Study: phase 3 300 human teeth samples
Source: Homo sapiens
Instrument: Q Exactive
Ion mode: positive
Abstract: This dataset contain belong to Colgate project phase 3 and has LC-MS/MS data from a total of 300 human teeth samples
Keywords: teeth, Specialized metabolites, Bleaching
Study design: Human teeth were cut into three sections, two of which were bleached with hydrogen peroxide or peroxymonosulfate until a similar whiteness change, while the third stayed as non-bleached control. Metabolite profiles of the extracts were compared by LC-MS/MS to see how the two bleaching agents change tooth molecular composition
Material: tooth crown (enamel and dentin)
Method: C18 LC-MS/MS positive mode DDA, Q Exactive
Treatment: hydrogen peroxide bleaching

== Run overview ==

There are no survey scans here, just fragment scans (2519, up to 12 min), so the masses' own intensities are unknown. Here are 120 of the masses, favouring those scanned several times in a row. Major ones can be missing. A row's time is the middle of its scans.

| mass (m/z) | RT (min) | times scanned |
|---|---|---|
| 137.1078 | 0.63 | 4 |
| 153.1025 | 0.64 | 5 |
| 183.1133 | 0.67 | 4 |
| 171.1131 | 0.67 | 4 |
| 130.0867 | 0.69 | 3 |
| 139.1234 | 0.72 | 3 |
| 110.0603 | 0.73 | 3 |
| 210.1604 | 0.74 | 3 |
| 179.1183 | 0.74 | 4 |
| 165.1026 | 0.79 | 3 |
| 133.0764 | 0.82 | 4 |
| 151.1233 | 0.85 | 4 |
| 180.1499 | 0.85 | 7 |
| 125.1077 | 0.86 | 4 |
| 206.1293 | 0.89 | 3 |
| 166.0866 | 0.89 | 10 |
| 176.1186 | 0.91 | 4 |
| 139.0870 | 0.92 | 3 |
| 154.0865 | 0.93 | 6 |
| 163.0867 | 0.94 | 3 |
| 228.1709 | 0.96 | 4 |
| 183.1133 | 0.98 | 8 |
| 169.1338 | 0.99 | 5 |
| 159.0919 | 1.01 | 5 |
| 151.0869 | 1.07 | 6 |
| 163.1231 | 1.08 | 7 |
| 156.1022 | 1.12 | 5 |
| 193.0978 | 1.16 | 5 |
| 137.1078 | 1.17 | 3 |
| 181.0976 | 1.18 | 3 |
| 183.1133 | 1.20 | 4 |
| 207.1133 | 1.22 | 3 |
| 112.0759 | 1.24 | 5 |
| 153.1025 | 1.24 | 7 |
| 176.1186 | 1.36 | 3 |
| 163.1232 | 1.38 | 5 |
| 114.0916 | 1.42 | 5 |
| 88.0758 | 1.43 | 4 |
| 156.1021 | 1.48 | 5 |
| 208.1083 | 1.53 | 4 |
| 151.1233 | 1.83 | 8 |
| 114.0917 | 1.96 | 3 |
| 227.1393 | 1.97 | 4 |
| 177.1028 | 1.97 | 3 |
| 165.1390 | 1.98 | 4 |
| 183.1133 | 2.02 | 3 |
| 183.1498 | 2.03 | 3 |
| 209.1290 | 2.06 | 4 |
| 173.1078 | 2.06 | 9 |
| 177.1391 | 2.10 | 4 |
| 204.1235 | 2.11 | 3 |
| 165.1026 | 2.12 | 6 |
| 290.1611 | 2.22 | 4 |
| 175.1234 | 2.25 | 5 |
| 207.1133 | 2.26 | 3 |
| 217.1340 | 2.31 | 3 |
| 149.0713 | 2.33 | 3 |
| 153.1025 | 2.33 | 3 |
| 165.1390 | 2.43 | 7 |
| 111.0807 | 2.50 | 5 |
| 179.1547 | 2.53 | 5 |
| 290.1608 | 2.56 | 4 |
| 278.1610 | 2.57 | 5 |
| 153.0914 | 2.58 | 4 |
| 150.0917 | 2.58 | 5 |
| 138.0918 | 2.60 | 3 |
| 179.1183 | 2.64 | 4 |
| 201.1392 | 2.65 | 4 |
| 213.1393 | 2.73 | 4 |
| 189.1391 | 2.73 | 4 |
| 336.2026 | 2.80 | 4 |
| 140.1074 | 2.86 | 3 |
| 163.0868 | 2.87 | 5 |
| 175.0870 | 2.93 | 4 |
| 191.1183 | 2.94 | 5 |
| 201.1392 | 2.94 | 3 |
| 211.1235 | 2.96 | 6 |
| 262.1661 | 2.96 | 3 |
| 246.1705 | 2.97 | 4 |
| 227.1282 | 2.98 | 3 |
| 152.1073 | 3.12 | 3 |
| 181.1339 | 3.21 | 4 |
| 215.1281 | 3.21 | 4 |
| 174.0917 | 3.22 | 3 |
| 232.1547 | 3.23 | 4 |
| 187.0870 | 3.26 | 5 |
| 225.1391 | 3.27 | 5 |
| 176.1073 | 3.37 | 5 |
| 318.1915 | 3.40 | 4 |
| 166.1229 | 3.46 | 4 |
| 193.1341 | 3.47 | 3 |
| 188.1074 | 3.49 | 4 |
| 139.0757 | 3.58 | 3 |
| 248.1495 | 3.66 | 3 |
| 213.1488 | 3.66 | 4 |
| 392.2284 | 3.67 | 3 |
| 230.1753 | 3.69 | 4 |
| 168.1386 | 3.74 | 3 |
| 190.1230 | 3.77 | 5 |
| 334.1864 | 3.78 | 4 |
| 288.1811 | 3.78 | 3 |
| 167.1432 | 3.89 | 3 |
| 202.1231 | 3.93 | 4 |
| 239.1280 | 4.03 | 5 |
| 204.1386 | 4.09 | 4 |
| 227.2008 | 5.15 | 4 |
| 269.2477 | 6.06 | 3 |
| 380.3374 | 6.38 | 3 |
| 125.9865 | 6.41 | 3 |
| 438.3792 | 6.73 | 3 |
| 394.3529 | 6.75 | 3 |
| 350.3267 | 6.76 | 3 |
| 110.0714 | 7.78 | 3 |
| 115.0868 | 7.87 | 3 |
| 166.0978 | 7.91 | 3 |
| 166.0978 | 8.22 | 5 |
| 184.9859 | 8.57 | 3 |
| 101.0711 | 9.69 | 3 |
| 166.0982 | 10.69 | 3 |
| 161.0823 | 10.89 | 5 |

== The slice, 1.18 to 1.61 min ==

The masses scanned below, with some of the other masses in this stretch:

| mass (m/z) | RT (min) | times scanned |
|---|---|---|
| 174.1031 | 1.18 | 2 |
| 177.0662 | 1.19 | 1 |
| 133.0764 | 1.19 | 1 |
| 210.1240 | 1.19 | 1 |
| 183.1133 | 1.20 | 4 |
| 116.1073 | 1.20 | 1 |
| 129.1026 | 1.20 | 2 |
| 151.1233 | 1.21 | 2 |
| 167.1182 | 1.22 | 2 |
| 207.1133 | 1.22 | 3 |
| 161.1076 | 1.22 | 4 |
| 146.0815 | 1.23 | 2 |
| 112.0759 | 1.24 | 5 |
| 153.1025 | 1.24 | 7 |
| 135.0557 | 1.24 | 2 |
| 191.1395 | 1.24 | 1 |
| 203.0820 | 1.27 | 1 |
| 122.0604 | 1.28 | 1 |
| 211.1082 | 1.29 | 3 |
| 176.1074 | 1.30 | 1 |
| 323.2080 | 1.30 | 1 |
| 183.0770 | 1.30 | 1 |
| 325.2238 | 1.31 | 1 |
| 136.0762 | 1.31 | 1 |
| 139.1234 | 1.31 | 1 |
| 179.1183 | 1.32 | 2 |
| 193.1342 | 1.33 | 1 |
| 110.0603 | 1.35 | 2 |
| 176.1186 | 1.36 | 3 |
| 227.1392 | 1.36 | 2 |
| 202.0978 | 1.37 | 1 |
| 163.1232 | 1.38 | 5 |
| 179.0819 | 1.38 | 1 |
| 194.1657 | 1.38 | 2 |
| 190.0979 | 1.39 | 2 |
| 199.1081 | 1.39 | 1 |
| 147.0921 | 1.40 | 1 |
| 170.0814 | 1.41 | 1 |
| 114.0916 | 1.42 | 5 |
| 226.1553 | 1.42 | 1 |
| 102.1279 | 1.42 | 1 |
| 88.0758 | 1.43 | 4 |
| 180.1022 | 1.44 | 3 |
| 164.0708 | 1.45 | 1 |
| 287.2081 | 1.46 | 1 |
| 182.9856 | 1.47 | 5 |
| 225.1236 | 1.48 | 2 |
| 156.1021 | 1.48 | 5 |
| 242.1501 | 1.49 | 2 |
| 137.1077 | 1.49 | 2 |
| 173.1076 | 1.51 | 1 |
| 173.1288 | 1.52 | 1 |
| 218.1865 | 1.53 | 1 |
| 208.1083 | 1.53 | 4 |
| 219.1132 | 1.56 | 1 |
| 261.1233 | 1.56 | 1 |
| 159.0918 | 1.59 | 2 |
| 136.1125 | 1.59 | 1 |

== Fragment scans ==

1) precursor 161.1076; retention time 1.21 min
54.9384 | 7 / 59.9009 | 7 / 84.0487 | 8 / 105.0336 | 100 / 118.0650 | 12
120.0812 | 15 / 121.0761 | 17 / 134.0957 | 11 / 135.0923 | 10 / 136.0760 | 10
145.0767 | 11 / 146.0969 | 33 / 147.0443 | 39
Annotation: Tentative composition C10H13N2+. Some main peaks are unassigned, so the spectrum may be mixed.

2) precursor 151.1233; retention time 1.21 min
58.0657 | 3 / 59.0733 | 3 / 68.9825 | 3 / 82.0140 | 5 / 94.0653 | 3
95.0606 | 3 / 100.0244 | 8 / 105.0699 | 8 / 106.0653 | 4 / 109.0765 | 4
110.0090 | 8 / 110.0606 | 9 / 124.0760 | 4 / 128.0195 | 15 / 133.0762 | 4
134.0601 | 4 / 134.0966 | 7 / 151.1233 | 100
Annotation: Tentative composition C9H15N2+.

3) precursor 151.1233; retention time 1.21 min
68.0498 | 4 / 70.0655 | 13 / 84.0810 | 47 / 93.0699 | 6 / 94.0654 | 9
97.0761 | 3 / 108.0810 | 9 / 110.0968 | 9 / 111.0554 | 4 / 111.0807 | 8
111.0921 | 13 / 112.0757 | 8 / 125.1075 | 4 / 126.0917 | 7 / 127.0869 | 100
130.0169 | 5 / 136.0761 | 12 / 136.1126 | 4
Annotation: Tentative composition C9H15N2+. Some main peaks are unassigned, so the spectrum may be mixed.

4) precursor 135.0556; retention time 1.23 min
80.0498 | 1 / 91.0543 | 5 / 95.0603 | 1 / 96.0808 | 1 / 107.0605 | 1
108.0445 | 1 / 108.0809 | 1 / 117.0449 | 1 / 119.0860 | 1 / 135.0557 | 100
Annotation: Composition C7H7N2O+; not identified further.

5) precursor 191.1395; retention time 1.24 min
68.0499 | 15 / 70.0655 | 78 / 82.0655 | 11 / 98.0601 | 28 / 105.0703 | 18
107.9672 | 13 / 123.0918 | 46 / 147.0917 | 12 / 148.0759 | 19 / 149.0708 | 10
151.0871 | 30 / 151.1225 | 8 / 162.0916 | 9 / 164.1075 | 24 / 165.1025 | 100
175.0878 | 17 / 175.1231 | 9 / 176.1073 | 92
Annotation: Tentative composition C8H19N2O3+. A better scan would help confirm this. Some main peaks are unassigned, so the spectrum may be mixed.

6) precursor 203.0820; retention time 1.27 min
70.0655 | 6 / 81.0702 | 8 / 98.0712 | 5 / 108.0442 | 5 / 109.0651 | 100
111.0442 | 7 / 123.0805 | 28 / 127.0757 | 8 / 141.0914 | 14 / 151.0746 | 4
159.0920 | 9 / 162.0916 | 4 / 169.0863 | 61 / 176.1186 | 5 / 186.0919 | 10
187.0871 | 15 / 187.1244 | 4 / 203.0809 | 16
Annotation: Tentative composition C11H11N2O2+. This ion alone may not settle the call.

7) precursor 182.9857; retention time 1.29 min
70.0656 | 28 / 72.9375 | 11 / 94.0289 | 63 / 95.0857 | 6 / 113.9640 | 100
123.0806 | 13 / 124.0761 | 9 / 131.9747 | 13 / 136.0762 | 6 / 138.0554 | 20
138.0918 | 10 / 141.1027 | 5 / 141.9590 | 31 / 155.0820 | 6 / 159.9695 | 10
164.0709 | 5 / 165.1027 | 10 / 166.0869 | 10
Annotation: Probably not a sample metabolite as such: iron adduct ion, FeC5H7N2O2+.

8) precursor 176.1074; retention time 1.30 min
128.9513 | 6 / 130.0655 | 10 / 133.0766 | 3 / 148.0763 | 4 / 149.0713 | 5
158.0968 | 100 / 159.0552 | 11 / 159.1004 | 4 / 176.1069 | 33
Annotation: Likely formula C11H13NO ([M+H]+, ion C11H14NO+).
Peak assignments:
- 130.0655: C9H8N+
- 148.0763: C9H10NO+
- 158.0968: C11H12N+
- 176.1069: C11H14NO+ (precursor)

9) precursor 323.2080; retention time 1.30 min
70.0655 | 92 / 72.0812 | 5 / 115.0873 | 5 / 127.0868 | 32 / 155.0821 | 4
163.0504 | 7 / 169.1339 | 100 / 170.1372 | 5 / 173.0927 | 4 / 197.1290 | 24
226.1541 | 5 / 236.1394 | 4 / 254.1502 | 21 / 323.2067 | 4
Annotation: Likely formula C16H26N4O3 ([M+H]+, ion C16H27N4O3+).
Peak assignments:
- 70.0655: C4H8N+
- 72.0812: C4H10N+
- 115.0873: C5H11N2O+
- 127.0868: C6H11N2O+
- 155.0821: C7H11N2O2+
- 163.0504: C8H7N2O2+
- 169.1339: C9H17N2O+
- 173.0927: C7H13N2O3+
- 197.1290: C10H17N2O2+
- 254.1502: C12H20N3O3+
- 323.2067: C16H27N4O3+ (precursor)

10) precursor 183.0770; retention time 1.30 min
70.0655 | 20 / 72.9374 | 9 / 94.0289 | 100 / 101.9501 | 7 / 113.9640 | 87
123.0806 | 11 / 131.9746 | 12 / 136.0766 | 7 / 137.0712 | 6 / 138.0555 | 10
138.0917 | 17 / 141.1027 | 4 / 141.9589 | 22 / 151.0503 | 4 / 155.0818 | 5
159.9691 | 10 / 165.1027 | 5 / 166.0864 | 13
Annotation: Likely formula C8H10N2O3 ([M+H]+, ion C8H11N2O3+).

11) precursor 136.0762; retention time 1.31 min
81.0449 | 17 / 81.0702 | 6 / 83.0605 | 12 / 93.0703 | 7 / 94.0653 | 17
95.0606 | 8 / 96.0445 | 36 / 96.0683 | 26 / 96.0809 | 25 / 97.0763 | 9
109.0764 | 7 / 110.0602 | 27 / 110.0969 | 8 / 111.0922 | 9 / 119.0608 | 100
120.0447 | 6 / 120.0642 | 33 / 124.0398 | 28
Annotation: Tentative composition C8H10NO+. Some main peaks are unassigned, so the spectrum may be mixed.

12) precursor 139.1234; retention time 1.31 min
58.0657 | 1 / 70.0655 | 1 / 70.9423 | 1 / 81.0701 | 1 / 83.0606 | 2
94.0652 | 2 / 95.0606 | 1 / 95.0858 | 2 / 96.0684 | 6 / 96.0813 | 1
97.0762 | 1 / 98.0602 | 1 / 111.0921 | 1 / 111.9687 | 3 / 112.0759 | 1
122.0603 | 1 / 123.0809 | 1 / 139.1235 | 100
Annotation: Likely formula C8H14N2 ([M+H]+, ion C8H15N2+).
Peak assignments:
- 58.0657: C3H8N+
- 70.0655: C4H8N+
- 81.0701: C6H9+
- 83.0606: C4H7N2+
- 94.0652: C6H8N+
- 95.0606: C5H7N2+
- 95.0858: C7H11+
- 96.0813: C6H10N+
- 97.0762: C5H9N2+
- 111.0921: C6H11N2+
- 139.1235: C8H15N2+ (precursor)
Candidates, with the chance of each:
- C4mim, CCCCn1cc[n+](C)c1 as [M]+, p=12%
- 1-methyl-5-(2-methylpropyl)imidazole, CC(C)Cc1cncn1C as [M+H]+, p=6%
- 5-butyl-2-methyl-1H-imidazole, CCCCc1cnc(C)[nH]1 as [M+H]+, p=6%
- something else, p=76%

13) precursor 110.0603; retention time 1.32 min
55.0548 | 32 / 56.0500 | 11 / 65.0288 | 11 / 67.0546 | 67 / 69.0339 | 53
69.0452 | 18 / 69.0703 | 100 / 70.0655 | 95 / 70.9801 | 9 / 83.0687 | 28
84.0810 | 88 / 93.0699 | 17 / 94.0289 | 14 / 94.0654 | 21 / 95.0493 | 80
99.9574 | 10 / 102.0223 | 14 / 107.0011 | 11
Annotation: Composition C6H8NO+; not identified further.

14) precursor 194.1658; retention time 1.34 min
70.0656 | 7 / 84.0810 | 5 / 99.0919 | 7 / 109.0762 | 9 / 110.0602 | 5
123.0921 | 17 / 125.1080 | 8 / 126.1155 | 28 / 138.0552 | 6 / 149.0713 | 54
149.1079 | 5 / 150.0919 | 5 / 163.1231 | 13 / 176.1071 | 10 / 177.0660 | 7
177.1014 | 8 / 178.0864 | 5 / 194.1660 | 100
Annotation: Tentative composition C11H20N3+. This ion alone may not settle the call.
Peak assignments:
- 70.0656: C4H8N+
- 84.0810: C5H10N+
- 99.0919: C5H11N2+
- 109.0762: C6H9N2+
- 123.0921: C7H11N2+
- 125.1080: C7H13N2+
- 149.1079: C9H13N2+
- 163.1231: C10H15N2+
- 194.1660: C11H20N3+ (precursor)

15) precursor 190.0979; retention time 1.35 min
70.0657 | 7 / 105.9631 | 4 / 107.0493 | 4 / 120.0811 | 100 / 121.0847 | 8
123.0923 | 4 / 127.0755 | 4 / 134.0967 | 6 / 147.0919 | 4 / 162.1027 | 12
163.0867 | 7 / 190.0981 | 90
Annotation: Tentative composition C10H12N3O+. A better scan would help confirm this.
Peak assignments:
- 70.0657: C4H8N+
- 120.0811: C8H10N+
- 134.0967: C9H12N+
- 162.1027: C9H12N3+
- 163.0867: C9H11N2O+
- 190.0981: C10H12N3O+ (precursor)

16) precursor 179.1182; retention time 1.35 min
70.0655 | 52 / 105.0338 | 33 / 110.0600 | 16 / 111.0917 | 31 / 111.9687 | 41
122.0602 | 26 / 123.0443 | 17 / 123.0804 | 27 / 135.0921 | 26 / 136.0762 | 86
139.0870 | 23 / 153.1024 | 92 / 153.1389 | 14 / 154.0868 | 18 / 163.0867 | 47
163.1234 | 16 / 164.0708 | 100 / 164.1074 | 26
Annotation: Tentative composition C10H15N2O+.
Peak assignments:
- 70.0655: C4H8N+
- 105.0338: C7H5O+
- 110.0600: C6H8NO+
- 111.0917: C6H11N2+
- 122.0602: C7H8NO+
- 123.0804: C8H11O+
- 135.0921: C8H11N2+
- 136.0762: C8H10NO+
- 139.0870: C7H11N2O+
- 153.1024: C8H13N2O+
- 163.0867: C9H11N2O+

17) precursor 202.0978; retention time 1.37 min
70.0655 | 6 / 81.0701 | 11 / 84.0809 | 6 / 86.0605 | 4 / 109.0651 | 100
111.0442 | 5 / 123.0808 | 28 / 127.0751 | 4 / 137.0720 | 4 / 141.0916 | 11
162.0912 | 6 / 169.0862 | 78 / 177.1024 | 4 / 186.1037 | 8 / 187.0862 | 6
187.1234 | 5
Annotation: By mass alone: 141.0916 C8H13O2+, 123.0808 C8H11O+, 109.0651 C7H9O+, 84.0809 C5H10N+, 81.0701 C6H9+, 70.0655 C4H8N+.

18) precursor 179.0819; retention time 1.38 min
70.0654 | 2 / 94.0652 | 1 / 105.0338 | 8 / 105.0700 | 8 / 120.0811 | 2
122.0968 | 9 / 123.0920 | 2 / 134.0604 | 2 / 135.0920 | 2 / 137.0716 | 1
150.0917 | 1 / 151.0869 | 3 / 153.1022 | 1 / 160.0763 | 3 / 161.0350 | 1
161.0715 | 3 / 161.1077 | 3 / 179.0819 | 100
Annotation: Tentative composition C9H11N2O2+.
Peak assignments:
- 70.0654: C4H8N+
- 94.0652: C6H8N+
- 105.0338: C7H5O+
- 105.0700: C8H9+
- 120.0811: C8H10N+
- 123.0920: C7H11N2+
- 134.0604: C8H8NO+
- 135.0920: C8H11N2+
- 137.0716: C7H9N2O+
- 151.0869: C8H11N2O+
- 161.0715: C9H9N2O+
- 179.0819: C9H11N2O2+ (precursor)

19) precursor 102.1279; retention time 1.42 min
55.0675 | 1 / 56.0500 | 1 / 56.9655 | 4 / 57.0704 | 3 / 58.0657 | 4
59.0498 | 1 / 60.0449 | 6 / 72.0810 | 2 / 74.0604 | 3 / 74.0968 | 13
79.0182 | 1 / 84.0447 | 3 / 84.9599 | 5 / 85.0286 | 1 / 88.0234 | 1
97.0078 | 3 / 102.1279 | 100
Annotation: [M+H]+ of C6H15N, probably Triethylamine, CCN(CC)CC.

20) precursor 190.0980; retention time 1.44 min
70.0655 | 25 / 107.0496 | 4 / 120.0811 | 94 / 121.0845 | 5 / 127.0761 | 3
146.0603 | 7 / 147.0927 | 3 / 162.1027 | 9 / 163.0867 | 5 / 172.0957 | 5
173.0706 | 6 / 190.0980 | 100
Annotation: Composition C10H12N3O+; not identified further.
Peak assignments:
- 70.0655: C4H8N+
- 120.0811: C8H10N+
- 146.0603: C9H8NO+
- 162.1027: C9H12N3+
- 163.0867: C9H11N2O+
- 173.0706: C10H9N2O+
- 190.0980: C10H12N3O+ (precursor)

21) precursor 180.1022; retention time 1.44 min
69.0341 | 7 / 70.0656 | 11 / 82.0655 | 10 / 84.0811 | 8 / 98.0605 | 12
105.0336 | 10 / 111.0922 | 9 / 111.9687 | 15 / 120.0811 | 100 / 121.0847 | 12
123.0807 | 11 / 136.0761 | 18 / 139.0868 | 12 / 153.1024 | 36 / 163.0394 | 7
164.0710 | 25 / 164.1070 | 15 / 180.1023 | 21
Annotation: Likely formula C10H13NO2 ([M+H]+, ion C10H14NO2+).
Peak assignments:
- 69.0341: C4H5O+
- 70.0656: C4H8N+
- 82.0655: C5H8N+
- 84.0811: C5H10N+
- 98.0605: C5H8NO+
- 105.0336: C7H5O+
- 120.0811: C8H10N+
- 123.0807: C8H11O+
- 136.0761: C8H10NO+
- 164.0710: C9H10NO2+
- 180.1023: C10H14NO2+ (precursor)
Candidates for C10H13NO2 [M+H]+, with the chance of each:
- Methyl l-phenylalaninate, COC(=O)C(N)Cc1ccccc1, p=29%
- something else, p=71%

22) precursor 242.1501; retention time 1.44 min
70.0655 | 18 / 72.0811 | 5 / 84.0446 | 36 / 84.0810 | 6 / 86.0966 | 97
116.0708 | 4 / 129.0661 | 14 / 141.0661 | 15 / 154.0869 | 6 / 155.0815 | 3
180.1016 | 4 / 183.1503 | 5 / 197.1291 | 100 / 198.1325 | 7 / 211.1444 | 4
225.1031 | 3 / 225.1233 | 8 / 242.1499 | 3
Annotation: Likely formula C11H19N3O3 ([M+H]+, ion C11H20N3O3+). Class: Carboxylic acids and derivatives.
Peak assignments:
- 70.0655: C4H8N+
- 72.0811: C4H10N+
- 84.0446: C4H6NO+
- 84.0810: C5H10N+
- 86.0966: C5H12N+
- 116.0708: C5H10NO2+
- 129.0661: C5H9N2O2+
- 141.0661: C6H9N2O2+
- 154.0869: C8H12NO2+
- 183.1503: C10H19N2O+
- 197.1291: C10H17N2O2+
- 225.1233: C11H17N2O3+
- 242.1499: C11H20N3O3+ (precursor)
Candidates for C11H19N3O3 [M+H]+, with the chance of each:
- CC(C)CC1NC(=O)C(CCC(N)=O)NC1=O, p=50%
- CC(C)CC(NC(=O)C1CCC(=O)N1)C(N)=O, p=14%
- something else, p=36%

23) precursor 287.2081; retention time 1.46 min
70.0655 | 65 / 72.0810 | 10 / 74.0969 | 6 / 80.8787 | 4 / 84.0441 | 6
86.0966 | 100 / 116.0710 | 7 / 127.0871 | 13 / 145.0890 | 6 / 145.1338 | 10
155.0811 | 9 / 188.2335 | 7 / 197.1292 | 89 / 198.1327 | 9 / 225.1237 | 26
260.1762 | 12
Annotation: Candidate ion formulas, none certain: C13H27N4O3+, score 0.71. Top candidate: [M+H]+ of C13H26N4O3. Under C13H27N4O3+: assigned product ions: 197.1292 C10H17N2O2+, 155.0811 C7H11N2O2+, 145.1338 C7H17N2O+, 127.0871 C6H11N2O+, 116.0710 C5H10NO2+, 86.0966 C5H12N+, 84.0441 C4H6NO+, 74.0969 C4H12N+, 72.0810 C4H10N+, 70.0655 C4H8N+.

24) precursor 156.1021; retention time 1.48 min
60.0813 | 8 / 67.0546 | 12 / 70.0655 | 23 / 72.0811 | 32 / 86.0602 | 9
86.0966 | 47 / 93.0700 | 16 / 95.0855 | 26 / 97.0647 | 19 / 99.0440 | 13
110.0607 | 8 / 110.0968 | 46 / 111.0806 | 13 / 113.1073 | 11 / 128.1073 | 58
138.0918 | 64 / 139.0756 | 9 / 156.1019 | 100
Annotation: Composition C8H14NO2+; not identified further.
Peak assignments:
- 60.0813: C3H10N+
- 67.0546: C5H7+
- 70.0655: C4H8N+
- 72.0811: C4H10N+
- 86.0602: C4H8NO+
- 86.0966: C5H12N+
- 93.0700: C7H9+
- 95.0855: C7H11+
- 97.0647: C6H9O+
- 99.0440: C5H7O2+
- 110.0607: C6H8NO+
- 110.0968: C7H12N+
- 111.0806: C7H11O+
- 128.1073: C7H14NO+
- 138.0918: C8H12NO+
- 139.0756: C8H11O2+
- 156.1019: C8H14NO2+ (precursor)

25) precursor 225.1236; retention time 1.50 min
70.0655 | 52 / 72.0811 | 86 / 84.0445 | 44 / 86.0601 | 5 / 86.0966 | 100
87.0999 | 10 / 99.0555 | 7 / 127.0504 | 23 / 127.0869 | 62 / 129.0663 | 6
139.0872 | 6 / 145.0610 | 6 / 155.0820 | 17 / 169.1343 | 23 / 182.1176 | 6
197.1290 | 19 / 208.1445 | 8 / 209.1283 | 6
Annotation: Elutes with scan 22, and the two masses fit one molecule, C11H19N3O3, as [M+H]+ there and [M+H-NH3]+ here. So this ion is probably C11H17N2O3+.
Peak assignments:
- 70.0655: C4H8N+
- 72.0811: C4H10N+
- 84.0445: C4H6NO+
- 86.0601: C4H8NO+
- 86.0966: C5H12N+
- 99.0555: C4H7N2O+
- 127.0504: C5H7N2O2+
- 127.0869: C6H11N2O+
- 129.0663: C5H9N2O2+
- 139.0872: C7H11N2O+
- 145.0610: C5H9N2O3+
- 155.0820: C7H11N2O2+
- 169.1343: C9H17N2O+
- 182.1176: C10H16NO2+
- 197.1290: C10H17N2O2+

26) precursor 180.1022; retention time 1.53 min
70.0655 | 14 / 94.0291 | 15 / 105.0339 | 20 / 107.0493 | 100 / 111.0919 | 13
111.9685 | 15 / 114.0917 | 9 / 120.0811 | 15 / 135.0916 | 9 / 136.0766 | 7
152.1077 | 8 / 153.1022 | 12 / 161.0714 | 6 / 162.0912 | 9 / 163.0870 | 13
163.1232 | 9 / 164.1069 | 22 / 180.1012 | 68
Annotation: Composition C10H14NO2+; not identified further.
Peak assignments:
- 70.0655: C4H8N+
- 94.0291: C5H4NO+
- 105.0339: C7H5O+
- 107.0493: C7H7O+
- 114.0917: C6H12NO+
- 120.0811: C8H10N+
- 136.0766: C8H10NO+
- 152.1077: C9H14NO+
- 162.0912: C10H12NO+
- 180.1012: C10H14NO2+ (precursor)

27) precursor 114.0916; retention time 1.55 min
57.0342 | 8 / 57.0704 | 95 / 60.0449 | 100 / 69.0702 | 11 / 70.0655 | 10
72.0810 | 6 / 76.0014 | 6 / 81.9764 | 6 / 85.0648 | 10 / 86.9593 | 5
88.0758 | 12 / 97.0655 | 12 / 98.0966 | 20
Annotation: Composition C6H12NO+; not identified further.
Peak assignments:
- 57.0342: C3H5O+
- 57.0704: C4H9+
- 60.0449: C2H6NO+
- 69.0702: C5H9+
- 70.0655: C4H8N+
- 72.0810: C4H10N+
- 85.0648: C5H9O+
- 88.0758: C4H10NO+
- 97.0655: C6H9O+

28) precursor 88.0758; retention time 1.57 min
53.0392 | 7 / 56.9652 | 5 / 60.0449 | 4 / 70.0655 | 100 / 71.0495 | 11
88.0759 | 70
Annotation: Likely formula C4H9NO ([M+H]+, ion C4H10NO+). A better scan would help confirm this.
Peak assignments:
- 53.0392: C4H5+
- 70.0655: C4H8N+
- 71.0495: C4H7O+
- 88.0759: C4H10NO+ (precursor)
Candidates for C4H9NO [M+H]+, with the chance of each:
- 3-iminobutan-2-ol, CC(=N)C(C)O, p=12%
- 4-iminobutan-2-ol, CC(O)CC=N, p=7%
- 4-iminobutan-1-ol, N=CCCCO, p=5%
- something else, p=76%

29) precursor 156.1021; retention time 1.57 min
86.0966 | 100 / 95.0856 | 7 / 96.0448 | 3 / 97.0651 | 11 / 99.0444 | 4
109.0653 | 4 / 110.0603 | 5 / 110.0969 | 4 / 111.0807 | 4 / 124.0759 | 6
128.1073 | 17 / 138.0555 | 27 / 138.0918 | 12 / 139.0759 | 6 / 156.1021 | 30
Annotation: Composition C8H14NO2+; not identified further.
Peak assignments:
- 86.0966: C5H12N+
- 95.0856: C7H11+
- 97.0651: C6H9O+
- 99.0444: C5H7O2+
- 110.0603: C6H8NO+
- 124.0759: C7H10NO+
- 128.1073: C7H14NO+
- 138.0918: C8H12NO+
- 139.0759: C8H11O2+
- 156.1021: C8H14NO2+ (precursor)

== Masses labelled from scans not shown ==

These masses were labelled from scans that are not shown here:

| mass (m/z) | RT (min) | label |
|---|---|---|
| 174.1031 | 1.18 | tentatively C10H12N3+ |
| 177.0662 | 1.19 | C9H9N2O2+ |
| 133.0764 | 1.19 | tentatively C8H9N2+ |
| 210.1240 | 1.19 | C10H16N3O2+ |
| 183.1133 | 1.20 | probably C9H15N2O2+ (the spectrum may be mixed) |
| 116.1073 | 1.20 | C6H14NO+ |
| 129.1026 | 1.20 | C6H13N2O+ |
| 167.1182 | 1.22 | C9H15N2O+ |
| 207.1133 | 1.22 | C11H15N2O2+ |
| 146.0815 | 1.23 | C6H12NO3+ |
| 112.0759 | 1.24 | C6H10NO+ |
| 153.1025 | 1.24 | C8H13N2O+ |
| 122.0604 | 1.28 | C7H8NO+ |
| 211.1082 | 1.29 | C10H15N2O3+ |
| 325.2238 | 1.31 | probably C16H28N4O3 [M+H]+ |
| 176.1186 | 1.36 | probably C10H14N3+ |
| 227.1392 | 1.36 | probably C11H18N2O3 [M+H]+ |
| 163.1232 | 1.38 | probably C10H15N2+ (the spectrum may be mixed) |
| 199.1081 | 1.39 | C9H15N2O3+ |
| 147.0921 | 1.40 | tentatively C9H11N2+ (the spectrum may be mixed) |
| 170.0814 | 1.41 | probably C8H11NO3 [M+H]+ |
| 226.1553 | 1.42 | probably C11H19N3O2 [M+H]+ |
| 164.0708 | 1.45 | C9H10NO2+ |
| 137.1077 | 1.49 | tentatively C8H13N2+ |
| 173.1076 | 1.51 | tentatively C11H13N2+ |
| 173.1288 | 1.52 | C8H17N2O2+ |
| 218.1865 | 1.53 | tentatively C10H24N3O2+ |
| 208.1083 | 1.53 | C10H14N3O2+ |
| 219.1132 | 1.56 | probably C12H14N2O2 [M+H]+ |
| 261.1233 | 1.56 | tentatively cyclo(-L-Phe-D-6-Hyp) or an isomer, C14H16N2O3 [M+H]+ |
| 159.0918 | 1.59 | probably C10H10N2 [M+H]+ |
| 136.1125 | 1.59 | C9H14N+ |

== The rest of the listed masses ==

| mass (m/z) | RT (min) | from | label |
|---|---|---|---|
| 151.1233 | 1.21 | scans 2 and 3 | tentatively C9H15N2+ |
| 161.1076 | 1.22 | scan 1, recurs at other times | tentatively C10H13N2+ (the spectrum may be mixed) (perhaps background, or a peak's tail) |
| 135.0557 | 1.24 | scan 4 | probably C7H7N2O+ |
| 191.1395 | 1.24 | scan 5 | tentatively C8H19N2O3+ (the spectrum may be mixed) |
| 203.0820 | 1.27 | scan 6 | tentatively C11H11N2O2+ |
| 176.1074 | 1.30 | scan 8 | probably C11H13NO [M+H]+ |
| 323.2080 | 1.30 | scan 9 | probably C16H26N4O3 [M+H]+ |
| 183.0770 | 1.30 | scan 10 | probably C8H10N2O3 [M+H]+ |
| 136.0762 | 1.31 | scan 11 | tentatively C8H10NO+ (the spectrum may be mixed) |
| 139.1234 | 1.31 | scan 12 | probably C8H14N2 [M+H]+ |
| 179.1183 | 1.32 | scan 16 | tentatively C10H15N2O+ |
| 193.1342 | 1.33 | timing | probably [M+NH4]+ of the molecule that gives 176.1074 (C11H13NO) |
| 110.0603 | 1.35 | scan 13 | probably C6H8NO+ |
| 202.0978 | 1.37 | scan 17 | not assigned |
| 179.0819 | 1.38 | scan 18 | tentatively C9H11N2O2+ |
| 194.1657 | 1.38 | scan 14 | tentatively C11H20N3+ |
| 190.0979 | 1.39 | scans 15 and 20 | tentatively C10H12N3O+ |
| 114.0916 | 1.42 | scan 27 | C6H12NO+ |
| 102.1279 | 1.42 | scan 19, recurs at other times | likely Triethylamine, C6H15N [M+H]+, usually a lab contaminant (perhaps background, or a peak's tail) |
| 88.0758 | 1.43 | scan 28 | probably C4H9NO [M+H]+ |
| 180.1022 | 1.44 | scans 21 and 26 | probably C10H13NO2 [M+H]+ |
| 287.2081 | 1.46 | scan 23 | not assigned |
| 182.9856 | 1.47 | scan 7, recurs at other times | probably an iron adduct ion (perhaps background, or a peak's tail) |
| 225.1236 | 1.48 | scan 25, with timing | probably [M+H-NH3]+ of the molecule that gives 242.1501 (C11H19N3O3) |
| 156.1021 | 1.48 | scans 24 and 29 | C8H14NO2+ |
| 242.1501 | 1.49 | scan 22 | probably C11H19N3O3 [M+H]+ |

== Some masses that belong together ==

- At 1.30 min, 2 masses probably come from one molecule, C11H13NO: 176.1074 [M+H]+ and 193.1342 [M+NH4]+.
- At 1.49 min, 2 masses probably come from one molecule, C11H19N3O3: 242.1501 [M+H]+ and 225.1236 [M+H-NH3]+.